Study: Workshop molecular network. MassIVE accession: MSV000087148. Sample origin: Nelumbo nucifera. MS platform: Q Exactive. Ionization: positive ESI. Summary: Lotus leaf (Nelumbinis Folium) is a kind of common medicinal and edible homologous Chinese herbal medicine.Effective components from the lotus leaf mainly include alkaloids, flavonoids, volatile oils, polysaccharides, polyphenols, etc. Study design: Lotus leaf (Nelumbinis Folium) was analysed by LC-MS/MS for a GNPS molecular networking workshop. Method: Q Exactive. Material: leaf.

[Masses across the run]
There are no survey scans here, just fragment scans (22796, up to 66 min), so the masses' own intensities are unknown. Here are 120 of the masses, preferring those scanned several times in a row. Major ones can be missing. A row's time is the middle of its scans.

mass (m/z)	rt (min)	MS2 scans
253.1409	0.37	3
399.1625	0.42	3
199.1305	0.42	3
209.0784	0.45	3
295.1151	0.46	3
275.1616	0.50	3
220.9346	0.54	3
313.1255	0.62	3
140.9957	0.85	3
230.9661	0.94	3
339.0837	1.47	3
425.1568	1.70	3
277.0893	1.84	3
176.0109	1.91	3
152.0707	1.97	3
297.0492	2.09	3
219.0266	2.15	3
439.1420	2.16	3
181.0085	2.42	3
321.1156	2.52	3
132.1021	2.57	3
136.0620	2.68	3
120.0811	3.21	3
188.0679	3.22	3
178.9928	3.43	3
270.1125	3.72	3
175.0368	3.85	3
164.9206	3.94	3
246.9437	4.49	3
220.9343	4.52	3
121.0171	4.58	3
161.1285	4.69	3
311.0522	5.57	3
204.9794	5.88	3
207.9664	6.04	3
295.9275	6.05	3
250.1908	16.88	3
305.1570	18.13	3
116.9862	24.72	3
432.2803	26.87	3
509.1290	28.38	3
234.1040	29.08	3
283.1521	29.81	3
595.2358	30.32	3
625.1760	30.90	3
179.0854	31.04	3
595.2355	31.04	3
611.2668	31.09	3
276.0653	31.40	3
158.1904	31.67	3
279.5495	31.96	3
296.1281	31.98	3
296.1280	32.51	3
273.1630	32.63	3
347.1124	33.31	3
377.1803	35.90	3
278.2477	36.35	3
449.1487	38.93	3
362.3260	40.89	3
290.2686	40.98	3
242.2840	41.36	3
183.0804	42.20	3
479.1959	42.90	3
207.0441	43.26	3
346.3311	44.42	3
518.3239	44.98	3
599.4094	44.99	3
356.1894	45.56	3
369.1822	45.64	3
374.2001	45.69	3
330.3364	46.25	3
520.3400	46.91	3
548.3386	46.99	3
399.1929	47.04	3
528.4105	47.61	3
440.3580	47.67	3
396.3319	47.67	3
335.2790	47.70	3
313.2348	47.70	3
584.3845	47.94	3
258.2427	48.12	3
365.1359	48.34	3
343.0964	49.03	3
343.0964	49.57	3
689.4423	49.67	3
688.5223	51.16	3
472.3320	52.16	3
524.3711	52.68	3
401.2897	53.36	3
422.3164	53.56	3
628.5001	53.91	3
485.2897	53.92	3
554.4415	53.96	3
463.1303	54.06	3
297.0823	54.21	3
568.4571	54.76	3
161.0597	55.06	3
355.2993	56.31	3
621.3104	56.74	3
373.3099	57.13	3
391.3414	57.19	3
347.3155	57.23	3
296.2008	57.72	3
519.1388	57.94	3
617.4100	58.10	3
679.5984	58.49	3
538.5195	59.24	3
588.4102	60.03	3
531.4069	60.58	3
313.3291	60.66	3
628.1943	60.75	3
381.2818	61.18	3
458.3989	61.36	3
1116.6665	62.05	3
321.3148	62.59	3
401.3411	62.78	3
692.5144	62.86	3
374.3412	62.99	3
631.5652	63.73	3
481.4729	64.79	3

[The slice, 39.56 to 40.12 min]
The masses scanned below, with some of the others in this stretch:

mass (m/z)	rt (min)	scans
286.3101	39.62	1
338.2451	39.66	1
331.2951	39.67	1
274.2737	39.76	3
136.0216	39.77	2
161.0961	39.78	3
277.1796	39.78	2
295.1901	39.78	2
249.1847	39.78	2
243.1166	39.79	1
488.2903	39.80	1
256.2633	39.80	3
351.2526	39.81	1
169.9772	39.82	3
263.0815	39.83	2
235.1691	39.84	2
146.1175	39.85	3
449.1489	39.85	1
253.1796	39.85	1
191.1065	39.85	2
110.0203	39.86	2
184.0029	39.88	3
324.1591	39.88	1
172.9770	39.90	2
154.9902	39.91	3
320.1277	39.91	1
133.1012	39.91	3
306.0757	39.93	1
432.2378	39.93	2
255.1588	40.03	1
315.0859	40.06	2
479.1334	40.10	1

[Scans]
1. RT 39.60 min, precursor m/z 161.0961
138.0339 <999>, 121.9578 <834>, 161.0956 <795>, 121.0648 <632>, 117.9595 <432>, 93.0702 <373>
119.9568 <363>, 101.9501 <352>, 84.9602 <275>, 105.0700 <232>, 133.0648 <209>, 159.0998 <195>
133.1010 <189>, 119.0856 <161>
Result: Best ion formula, uncertain: C11H13O+. The call may need more than this one scan. Some main peaks are unassigned, so the spectrum may be mixed.

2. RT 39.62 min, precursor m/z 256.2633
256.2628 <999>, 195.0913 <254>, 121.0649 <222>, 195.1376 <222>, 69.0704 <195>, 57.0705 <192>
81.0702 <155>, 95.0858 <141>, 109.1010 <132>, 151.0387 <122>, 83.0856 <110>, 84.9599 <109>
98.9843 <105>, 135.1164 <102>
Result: Best ion formula, uncertain: C16H34NO+. Another ion of the same compound would help confirm this.
Fragment ions: m/z 57.0705 C4H9+; m/z 69.0704 C5H9+; m/z 81.0702 C6H9+; m/z 83.0856 C6H11+; m/z 95.0858 C7H11+; m/z 109.1010 C8H13+; m/z 135.1164 C10H15+; m/z 256.2628 C16H34NO+ (precursor)

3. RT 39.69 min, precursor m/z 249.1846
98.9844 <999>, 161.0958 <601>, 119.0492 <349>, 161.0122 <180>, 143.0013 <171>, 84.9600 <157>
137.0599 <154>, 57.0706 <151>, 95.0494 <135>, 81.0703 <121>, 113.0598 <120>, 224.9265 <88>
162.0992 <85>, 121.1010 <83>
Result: Ion C16H25O2+, likely [M+H]+ of C16H24O2; structure open.
Fragment ions: m/z 57.0706 C4H9+; m/z 81.0703 C6H9+; m/z 95.0494 C6H7O+; m/z 113.0598 C6H9O2+; m/z 119.0492 C8H7O+; m/z 121.1010 C9H13+; m/z 137.0599 C8H9O2+; m/z 161.0958 C11H13O+ (loss of C5H12O)

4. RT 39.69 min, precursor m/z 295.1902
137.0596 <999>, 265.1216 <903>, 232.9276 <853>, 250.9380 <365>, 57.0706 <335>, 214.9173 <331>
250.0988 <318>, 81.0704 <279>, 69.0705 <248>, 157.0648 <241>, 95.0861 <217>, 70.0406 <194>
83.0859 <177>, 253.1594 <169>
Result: Ion C17H27O4+, likely [M+H]+ of C17H26O4; structure open. Some main peaks are unassigned, so the spectrum may be mixed.

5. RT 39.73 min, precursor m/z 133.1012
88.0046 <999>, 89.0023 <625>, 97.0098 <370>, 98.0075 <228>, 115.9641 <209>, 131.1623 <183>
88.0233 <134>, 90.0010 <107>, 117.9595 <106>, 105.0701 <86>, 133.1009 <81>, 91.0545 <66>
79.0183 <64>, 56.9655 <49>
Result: Best ion formula, uncertain: C10H13+. Possibly formed in the source. Some main peaks are unassigned, so the spectrum may be mixed.

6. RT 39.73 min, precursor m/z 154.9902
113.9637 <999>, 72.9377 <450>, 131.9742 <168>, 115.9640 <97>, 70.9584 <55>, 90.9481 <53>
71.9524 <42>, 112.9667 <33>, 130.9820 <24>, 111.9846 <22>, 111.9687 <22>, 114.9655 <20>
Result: Likely inorganic or metal-containing ion.

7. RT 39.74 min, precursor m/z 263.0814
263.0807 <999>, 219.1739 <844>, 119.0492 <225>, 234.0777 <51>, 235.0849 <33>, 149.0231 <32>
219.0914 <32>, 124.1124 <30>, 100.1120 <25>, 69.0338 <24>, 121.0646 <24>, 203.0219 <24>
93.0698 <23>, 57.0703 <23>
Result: Best ion formula, uncertain: C16H11N2O2+. The call may need more than this one scan.

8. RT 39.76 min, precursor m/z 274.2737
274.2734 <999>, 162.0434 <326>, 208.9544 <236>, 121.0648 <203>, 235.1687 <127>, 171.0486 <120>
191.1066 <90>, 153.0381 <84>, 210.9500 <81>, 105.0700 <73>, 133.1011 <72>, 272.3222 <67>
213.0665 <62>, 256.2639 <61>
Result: Ion C16H36NO2+, likely [M+NH4]+ of C16H32O2; structure open.

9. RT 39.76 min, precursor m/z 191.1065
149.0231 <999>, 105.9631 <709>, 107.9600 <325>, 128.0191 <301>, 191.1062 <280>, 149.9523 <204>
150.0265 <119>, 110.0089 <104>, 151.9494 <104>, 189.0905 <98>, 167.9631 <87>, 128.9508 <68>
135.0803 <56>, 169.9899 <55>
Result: Best ion formula, uncertain: C12H15O2+. The call may need more than this one scan. Some main peaks are unassigned, so the spectrum may be mixed.

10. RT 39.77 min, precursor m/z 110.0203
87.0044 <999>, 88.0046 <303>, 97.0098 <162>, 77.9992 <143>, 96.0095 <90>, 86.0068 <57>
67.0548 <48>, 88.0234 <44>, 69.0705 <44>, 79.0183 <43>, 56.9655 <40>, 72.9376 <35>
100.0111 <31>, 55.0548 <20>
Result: Likely inorganic or metal-containing ion.

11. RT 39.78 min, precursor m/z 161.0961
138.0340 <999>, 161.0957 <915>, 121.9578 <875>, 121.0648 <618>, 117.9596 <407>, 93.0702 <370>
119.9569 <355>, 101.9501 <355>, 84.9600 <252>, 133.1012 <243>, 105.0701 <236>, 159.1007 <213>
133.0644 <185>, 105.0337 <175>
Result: Best ion formula, uncertain: C11H13O+. The call may need more than this one scan. Some main peaks are unassigned, so the spectrum may be mixed.

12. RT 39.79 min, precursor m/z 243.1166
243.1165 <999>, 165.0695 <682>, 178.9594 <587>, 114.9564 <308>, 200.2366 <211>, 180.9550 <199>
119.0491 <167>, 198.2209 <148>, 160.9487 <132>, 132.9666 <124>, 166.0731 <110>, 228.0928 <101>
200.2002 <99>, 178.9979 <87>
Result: Best ion formula, uncertain: C19H15+. The call may need more than this one scan. Some main peaks are unassigned, so the spectrum may be mixed.

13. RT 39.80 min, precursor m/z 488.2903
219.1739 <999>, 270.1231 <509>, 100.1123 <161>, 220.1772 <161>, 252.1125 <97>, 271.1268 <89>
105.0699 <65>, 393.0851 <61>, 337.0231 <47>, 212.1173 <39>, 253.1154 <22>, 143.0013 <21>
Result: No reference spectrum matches. Formula: undetermined. Fragments with one fitting formula: 105.0699 C8H9+, 100.1123 C6H14N+.

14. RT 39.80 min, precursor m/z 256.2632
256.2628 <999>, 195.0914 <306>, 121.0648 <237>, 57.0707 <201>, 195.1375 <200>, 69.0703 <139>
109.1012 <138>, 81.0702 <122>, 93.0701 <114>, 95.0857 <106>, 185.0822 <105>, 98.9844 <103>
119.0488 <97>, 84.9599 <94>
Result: Best ion formula, uncertain: C16H34NO+. Another ion of the same compound would help confirm this.

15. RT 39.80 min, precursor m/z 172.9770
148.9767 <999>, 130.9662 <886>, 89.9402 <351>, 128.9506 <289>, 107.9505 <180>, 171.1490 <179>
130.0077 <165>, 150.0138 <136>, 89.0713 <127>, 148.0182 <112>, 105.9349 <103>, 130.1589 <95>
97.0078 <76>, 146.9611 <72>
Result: Likely inorganic or metal-containing ion.

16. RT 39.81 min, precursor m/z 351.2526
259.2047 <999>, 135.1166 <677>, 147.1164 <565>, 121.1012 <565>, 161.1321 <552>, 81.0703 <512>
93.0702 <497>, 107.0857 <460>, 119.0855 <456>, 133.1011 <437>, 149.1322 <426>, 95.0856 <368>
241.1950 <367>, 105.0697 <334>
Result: Ion C21H35O4+, likely [M+H]+ of C21H34O4; structure open.
Fragment ions: m/z 81.0703 C6H9+; m/z 93.0702 C7H9+; m/z 95.0856 C7H11+; m/z 105.0697 C8H9+; m/z 107.0857 C8H11+; m/z 119.0855 C9H11+; m/z 121.1012 C9H13+; m/z 133.1011 C10H13+; m/z 135.1166 C10H15+; m/z 147.1164 C11H15+; m/z 149.1322 C11H17+; m/z 161.1321 C12H17+; m/z 241.1950 C18H25+

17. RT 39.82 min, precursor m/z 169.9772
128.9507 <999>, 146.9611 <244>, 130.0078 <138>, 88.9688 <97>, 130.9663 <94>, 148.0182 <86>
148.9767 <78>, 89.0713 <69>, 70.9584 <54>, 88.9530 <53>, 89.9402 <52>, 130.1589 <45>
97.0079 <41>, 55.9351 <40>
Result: Likely inorganic or metal-containing ion.

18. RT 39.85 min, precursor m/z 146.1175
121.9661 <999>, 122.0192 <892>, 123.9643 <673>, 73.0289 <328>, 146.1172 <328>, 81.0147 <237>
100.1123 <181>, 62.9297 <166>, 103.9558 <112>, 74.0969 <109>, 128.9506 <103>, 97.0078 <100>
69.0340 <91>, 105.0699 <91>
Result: Best ion formula, uncertain: C7H16NO2+. Some main peaks are unassigned, so the spectrum may be mixed.

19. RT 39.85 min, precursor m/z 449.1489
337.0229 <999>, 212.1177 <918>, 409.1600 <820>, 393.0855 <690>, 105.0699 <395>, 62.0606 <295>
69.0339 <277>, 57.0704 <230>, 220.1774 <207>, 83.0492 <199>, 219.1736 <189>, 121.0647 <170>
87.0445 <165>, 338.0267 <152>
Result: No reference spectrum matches. Formula: undetermined. Fragments with one fitting formula: 121.0647 C8H9O+, 105.0699 C8H9+, 87.0445 C4H7O2+, 83.0492 C5H7O+, 69.0339 C4H5O+, 62.0606 C2H8NO+, 57.0704 C4H9+.

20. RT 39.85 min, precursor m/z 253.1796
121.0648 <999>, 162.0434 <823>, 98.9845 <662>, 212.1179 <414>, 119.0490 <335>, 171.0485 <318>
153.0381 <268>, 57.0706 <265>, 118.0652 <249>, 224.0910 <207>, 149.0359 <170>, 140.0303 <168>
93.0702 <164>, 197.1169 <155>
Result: Ion C15H25O3+, likely [M+H]+ of C15H24O3; structure open. Some main peaks are unassigned, so the spectrum may be mixed.

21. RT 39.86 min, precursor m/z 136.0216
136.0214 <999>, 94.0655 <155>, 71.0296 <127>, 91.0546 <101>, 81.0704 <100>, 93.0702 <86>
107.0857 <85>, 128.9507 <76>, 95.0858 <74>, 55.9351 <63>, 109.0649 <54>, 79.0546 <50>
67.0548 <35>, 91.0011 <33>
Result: Best ion formula, uncertain: C7H6NS+. The call may need more than this one scan.

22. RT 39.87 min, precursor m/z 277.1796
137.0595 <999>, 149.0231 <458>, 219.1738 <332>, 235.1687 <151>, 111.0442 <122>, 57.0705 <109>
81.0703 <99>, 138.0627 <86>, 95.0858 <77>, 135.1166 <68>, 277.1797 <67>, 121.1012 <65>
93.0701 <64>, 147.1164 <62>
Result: Ion C17H25O3+, likely [M+H]+ of C17H24O3; structure open.
Fragment ions: m/z 57.0705 C4H9+; m/z 81.0703 C6H9+; m/z 93.0701 C7H9+; m/z 95.0858 C7H11+; m/z 111.0442 C6H7O2+; m/z 121.1012 C9H13+; m/z 135.1166 C10H15+; m/z 137.0595 C8H9O2+; m/z 147.1164 C11H15+; m/z 149.0231 C8H5O3+; m/z 219.1738 C15H23O+ (loss of C2H2O2); m/z 235.1687 C15H23O2+ (loss of C2H2O); m/z 277.1797 C17H25O3+ (precursor)

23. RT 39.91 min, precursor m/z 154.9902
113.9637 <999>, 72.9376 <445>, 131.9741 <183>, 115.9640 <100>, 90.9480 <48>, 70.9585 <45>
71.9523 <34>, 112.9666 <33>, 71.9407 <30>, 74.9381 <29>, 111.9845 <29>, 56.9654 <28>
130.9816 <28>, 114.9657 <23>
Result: Likely inorganic or metal-containing ion.

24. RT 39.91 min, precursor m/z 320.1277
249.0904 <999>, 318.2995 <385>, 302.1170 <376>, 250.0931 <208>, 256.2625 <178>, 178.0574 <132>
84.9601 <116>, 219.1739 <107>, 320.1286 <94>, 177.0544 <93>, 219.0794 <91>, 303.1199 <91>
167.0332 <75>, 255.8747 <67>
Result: Best ion formula, uncertain: C20H18NO3+.
Fragment ions: m/z 177.0544 C10H9O3+; m/z 249.0904 C17H13O2+ (loss of C3H5NO); m/z 302.1170 C20H16NO2+ (loss of H2O); m/z 320.1286 C20H18NO3+ (precursor)

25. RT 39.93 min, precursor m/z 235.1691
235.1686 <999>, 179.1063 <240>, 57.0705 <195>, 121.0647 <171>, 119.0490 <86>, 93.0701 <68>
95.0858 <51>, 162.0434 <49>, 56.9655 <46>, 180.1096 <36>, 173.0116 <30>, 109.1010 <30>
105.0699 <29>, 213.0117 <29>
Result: Composition C15H23O2+; not identified further.
Fragment ions: m/z 57.0705 C4H9+; m/z 93.0701 C7H9+; m/z 95.0858 C7H11+; m/z 105.0699 C8H9+; m/z 109.1010 C8H13+; m/z 119.0490 C8H7O+; m/z 121.0647 C8H9O+; m/z 179.1063 C11H15O2+ (loss of C4H8); m/z 235.1686 C15H23O2+ (precursor)

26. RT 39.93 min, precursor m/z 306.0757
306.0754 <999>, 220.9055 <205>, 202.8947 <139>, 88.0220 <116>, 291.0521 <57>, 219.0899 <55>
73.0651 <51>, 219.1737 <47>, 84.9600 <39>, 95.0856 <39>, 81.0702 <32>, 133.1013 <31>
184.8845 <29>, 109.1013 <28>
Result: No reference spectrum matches. Formula: undetermined. Fragments with one fitting formula: 109.1013 C8H13+, 95.0856 C7H11+, 81.0702 C6H9+, 73.0651 C4H9O+.

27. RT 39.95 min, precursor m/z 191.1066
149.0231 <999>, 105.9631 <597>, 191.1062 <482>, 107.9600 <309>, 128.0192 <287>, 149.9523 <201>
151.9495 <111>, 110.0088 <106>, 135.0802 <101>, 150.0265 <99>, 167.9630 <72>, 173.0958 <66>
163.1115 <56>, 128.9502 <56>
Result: Best ion formula, uncertain: C12H15O2+. The call may need more than this one scan. Some main peaks are unassigned, so the spectrum may be mixed.

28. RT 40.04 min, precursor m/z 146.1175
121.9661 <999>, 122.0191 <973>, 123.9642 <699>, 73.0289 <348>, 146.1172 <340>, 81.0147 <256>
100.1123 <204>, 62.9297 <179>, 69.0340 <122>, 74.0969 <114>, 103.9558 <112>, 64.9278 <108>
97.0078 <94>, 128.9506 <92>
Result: Best ion formula, uncertain: C7H16NO2+. Some main peaks are unassigned, so the spectrum may be mixed.

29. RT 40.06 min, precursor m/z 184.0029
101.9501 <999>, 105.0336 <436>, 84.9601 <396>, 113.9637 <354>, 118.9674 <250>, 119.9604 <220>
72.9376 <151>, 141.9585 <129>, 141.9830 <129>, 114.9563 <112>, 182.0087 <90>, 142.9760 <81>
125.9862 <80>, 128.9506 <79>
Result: Likely inorganic or metal-containing ion.

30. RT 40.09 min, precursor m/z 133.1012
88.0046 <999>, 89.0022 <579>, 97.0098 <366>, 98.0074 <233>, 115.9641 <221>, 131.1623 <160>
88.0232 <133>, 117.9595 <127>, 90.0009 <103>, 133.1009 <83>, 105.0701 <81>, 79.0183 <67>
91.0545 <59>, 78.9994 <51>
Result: Composition C10H13+; not identified further. Possibly formed in the source. Some main peaks are unassigned, so the spectrum may be mixed.

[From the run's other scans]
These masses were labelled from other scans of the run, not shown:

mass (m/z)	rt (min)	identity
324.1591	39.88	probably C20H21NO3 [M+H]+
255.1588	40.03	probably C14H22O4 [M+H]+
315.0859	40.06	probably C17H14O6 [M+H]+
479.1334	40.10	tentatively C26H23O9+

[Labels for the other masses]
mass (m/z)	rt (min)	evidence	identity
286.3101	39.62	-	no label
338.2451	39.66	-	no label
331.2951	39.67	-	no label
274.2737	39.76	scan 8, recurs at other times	probably C16H32O2 [M+NH4]+ (perhaps background, or a peak's tail)
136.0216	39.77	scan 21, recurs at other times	tentatively C7H6NS+ (perhaps background, or a peak's tail)
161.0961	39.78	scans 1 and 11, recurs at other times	tentatively C11H13O+ (the spectrum may be mixed) (perhaps background, or a peak's tail)
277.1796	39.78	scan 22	probably C17H24O3 [M+H]+
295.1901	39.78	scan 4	probably C17H26O4 [M+H]+ (the spectrum may be mixed)
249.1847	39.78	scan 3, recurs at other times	probably C16H24O2 [M+H]+ (perhaps background, or a peak's tail)
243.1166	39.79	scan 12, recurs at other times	tentatively C19H15+ (the spectrum may be mixed) (perhaps background, or a peak's tail)
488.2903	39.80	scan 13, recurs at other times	no label (perhaps background, or a peak's tail)
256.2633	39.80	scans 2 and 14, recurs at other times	tentatively C16H34NO+ (perhaps background, or a peak's tail)
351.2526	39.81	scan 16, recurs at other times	probably C21H34O4 [M+H]+ (perhaps background, or a peak's tail)
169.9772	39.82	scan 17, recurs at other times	probably an inorganic or metal-containing ion (perhaps background, or a peak's tail)
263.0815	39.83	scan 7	tentatively C16H11N2O2+
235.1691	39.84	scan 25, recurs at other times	C15H23O2+ (perhaps background, or a peak's tail)
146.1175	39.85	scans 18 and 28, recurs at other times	tentatively C7H16NO2+ (the spectrum may be mixed) (perhaps background, or a peak's tail)
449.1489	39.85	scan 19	no label
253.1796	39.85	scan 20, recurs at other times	probably C15H24O3 [M+H]+ (the spectrum may be mixed) (perhaps background, or a peak's tail)
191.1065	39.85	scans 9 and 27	tentatively C12H15O2+ (the spectrum may be mixed)
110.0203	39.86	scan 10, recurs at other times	probably an inorganic or metal-containing ion (perhaps background, or a peak's tail)
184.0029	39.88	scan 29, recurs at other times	probably an inorganic or metal-containing ion (perhaps background, or a peak's tail)
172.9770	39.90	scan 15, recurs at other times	probably an inorganic or metal-containing ion (perhaps background, or a peak's tail)
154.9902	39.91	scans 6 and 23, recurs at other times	probably an inorganic or metal-containing ion (perhaps background, or a peak's tail)
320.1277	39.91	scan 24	tentatively C20H18NO3+
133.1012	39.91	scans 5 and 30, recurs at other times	tentatively C10H13+ (the spectrum may be mixed) (perhaps background, or a peak's tail)
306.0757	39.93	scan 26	no label
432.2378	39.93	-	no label